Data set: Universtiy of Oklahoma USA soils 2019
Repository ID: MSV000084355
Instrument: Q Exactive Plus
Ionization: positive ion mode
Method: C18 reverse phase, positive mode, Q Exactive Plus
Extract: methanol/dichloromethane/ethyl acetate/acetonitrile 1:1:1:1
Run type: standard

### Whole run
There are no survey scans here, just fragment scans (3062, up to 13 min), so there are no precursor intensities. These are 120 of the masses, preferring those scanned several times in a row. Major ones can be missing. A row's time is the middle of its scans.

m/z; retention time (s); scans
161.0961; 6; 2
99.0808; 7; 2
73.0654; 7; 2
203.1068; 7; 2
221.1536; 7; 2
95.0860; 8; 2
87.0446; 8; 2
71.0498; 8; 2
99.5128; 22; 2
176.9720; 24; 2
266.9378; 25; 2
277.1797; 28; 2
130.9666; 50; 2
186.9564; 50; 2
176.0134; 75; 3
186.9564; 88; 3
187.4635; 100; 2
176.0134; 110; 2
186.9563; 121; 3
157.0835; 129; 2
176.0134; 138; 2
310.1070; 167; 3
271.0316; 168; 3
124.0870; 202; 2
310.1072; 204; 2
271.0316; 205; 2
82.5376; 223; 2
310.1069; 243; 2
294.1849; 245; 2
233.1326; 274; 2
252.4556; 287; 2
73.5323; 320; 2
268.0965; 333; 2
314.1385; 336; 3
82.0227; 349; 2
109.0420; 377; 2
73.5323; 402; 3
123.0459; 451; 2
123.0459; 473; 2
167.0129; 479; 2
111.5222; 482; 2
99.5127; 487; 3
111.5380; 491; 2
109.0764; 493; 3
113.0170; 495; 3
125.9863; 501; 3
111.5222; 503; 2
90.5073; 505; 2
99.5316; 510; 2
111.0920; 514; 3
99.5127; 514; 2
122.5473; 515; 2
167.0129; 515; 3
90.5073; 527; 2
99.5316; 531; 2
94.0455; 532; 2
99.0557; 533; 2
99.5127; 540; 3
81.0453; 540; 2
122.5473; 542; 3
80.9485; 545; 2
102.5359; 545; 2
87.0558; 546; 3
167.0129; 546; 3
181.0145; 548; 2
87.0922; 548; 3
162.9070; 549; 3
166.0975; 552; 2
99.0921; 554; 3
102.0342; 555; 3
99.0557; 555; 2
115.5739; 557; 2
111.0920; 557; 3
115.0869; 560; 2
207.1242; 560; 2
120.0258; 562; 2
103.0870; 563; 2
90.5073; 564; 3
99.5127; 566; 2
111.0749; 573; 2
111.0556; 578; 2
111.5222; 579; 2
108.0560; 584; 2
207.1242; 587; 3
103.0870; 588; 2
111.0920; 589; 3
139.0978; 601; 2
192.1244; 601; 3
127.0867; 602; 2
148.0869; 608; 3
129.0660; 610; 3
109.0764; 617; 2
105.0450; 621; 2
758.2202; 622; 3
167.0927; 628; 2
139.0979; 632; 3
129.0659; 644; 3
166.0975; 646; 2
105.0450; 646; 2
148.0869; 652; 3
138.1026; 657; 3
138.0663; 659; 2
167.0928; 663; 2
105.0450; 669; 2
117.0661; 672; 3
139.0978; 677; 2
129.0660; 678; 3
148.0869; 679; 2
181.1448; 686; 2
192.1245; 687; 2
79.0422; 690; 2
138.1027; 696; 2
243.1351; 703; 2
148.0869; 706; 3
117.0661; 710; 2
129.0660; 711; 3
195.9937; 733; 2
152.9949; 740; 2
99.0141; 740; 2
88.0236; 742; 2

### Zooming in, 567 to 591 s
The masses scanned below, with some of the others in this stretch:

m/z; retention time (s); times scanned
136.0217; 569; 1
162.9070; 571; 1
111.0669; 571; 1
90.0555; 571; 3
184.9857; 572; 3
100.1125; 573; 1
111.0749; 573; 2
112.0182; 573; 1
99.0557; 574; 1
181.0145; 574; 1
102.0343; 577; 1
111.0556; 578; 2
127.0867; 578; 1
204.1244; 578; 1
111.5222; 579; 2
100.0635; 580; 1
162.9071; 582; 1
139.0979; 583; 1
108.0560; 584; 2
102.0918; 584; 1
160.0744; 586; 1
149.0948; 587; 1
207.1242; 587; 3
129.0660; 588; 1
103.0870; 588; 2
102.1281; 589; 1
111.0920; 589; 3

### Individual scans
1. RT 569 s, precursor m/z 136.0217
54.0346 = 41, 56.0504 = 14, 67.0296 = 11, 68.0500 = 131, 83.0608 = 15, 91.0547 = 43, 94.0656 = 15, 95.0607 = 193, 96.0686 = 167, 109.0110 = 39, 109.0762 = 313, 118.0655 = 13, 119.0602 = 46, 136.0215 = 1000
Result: Ion formula probably C7H6NS+. This spectrum alone may not be enough to confirm it.

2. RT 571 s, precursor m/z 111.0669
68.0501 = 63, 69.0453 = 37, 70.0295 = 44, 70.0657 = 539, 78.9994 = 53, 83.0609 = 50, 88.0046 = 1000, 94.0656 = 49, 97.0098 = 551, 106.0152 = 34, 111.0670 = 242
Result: Ion formula probably C4H7N4+. This spectrum alone may not be enough to confirm it.

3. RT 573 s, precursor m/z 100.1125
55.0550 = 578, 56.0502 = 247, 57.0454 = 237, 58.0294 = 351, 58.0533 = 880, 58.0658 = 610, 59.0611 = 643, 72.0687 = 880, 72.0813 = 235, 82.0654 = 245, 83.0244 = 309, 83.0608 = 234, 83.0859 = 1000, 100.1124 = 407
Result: Composition C6H14N+; not identified further. This scan alone may not settle the call.

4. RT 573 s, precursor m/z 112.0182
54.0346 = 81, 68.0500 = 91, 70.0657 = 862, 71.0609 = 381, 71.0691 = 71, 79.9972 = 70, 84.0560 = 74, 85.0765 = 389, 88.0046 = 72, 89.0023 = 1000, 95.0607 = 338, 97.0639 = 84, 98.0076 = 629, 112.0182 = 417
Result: No formula scored well. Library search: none.

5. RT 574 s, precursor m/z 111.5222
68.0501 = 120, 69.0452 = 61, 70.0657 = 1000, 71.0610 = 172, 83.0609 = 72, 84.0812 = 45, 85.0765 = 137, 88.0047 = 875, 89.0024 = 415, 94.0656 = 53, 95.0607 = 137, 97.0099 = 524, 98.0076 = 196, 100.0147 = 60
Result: No formula scored well. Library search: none.

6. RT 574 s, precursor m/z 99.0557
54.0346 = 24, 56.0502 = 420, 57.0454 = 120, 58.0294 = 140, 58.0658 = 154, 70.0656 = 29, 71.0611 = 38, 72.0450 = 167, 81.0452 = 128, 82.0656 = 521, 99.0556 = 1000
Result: Ion C4H7N2O+, likely [M+H]+ of C4H6N2O; structure open.
Fragment ions: 54.0346: C3H4N+ (CH3NO lost); 56.0502: C3H6N+ (HNCO lost); 57.0454: C2H5N2+ (C2H2O lost); 58.0294: C2H4NO+ (C2H3N lost); 71.0611: C3H7N2+ (CO lost); 72.0450: C3H6NO+ (HCN lost); 81.0452: C4H5N2+ (H2O lost); 99.0556: C4H7N2O+ (precursor)

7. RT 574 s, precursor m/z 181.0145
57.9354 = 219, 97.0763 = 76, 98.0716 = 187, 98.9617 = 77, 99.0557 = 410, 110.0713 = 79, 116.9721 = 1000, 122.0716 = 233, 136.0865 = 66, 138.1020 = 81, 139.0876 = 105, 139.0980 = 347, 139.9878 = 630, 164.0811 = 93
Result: Likely inorganic or metal-containing ion.

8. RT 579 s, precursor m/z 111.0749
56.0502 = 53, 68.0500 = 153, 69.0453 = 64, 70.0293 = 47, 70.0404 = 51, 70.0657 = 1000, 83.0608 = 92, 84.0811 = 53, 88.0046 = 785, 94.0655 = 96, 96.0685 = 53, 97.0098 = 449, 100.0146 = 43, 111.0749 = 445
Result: No formula scored well. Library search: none.

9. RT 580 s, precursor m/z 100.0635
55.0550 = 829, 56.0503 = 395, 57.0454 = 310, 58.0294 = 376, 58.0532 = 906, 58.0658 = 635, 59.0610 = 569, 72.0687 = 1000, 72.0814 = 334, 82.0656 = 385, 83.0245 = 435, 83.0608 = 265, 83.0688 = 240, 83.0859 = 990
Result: Mass differences fit CO to 72.0687, C2H2O to 58.0532. Small ions: 83.0608 C4H7N2+, 59.0610 C2H7N2+, 58.0658 C3H8N+, 58.0294 C2H4NO+, 57.0454 C2H5N2+, 55.0550 C4H7+. No formula scored well. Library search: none.

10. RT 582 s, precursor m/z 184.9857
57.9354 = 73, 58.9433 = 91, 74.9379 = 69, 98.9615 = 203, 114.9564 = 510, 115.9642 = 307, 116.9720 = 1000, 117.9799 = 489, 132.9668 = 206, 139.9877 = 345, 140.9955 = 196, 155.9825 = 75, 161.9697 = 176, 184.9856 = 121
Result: Likely inorganic or metal-containing ion.

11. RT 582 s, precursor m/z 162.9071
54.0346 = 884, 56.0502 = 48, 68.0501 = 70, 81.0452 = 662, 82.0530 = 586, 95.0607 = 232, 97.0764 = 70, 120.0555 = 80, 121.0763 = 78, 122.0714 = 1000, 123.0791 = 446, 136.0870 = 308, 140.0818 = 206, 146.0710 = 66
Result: No formula scored well. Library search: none.

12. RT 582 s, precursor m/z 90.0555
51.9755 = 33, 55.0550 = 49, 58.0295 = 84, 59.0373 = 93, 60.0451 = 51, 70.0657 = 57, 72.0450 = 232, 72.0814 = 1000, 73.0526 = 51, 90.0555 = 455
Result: Ion formula probably C3H8NO2+.

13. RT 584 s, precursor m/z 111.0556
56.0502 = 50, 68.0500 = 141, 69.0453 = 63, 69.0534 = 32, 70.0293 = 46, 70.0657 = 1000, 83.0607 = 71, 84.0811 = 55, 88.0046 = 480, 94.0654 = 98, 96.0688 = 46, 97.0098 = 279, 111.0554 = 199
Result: Ion formula probably C5H7N2O+. May be an in-source fragment.

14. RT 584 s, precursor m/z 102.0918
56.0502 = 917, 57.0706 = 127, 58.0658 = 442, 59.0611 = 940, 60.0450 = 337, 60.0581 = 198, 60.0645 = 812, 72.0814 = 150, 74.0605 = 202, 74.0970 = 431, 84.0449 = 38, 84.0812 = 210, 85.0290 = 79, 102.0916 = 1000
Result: Composition C5H12NO+; not identified further.
Fragment ions: 56.0502: C3H6N+ (C2H6O lost); 57.0706: C4H9+ (CH3NO lost); 58.0658: C3H8N+ (C2H4O lost); 60.0450: C2H6NO+ (C3H6 lost); 72.0814: C4H10N+ (CH2O lost); 74.0605: C3H8NO+ (C2H4 lost); 74.0970: C4H12N+ (CO lost); 84.0812: C5H10N+ (H2O lost); 102.0916: C5H12NO+ (precursor)

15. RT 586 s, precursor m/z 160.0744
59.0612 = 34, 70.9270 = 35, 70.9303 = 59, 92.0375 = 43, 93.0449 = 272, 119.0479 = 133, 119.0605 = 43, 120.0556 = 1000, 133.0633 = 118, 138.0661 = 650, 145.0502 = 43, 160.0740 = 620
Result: Mass differences fit HCN to 133.0633. Small ions: 120.0556 C6H6N3+, 93.0449 C5H5N2+. No formula scored well. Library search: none.

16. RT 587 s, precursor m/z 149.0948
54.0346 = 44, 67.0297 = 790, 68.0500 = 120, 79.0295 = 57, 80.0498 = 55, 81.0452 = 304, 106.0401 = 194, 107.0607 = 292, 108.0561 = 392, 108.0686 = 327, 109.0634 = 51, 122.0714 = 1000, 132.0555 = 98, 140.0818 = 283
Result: Small ions: 122.0714 C6H8N3+, 107.0607 C6H7N2+, 106.0401 C5H4N3+, 81.0452 C4H5N2+, 80.0498 C5H6N+, 79.0295 C4H3N2+. No formula scored well. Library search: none.

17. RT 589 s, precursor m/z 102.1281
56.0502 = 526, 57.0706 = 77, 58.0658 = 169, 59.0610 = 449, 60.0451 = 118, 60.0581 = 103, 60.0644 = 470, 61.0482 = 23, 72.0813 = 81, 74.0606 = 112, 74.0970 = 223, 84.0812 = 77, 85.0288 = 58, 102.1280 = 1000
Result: Composition C6H16N+; not identified further.

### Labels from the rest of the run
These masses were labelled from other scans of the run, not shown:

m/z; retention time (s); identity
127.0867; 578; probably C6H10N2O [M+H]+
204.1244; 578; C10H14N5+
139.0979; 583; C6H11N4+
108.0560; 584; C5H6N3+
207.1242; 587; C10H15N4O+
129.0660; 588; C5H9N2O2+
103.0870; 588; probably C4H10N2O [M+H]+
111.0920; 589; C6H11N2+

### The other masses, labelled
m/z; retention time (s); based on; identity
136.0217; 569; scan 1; tentatively C7H6NS+
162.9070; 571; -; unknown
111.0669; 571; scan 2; tentatively C4H7N4+
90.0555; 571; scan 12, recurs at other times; tentatively C3H8NO2+ (perhaps background, or a peak's tail)
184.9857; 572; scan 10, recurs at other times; probably an inorganic or metal-containing ion (perhaps background, or a peak's tail)
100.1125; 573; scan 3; probably C6H14N+
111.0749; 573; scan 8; unknown
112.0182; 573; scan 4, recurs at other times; unknown (perhaps background, or a peak's tail)
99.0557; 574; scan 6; probably C4H6N2O [M+H]+
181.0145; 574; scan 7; probably an inorganic or metal-containing ion
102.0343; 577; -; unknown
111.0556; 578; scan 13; tentatively C5H7N2O+
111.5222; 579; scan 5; unknown
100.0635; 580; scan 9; unknown
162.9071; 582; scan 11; unknown
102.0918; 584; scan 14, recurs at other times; C5H12NO+ (perhaps background, or a peak's tail)
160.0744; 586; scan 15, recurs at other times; unknown (perhaps background, or a peak's tail)
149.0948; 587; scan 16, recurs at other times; unknown (perhaps background, or a peak's tail)
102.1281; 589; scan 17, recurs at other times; probably C6H16N+ (perhaps background, or a peak's tail)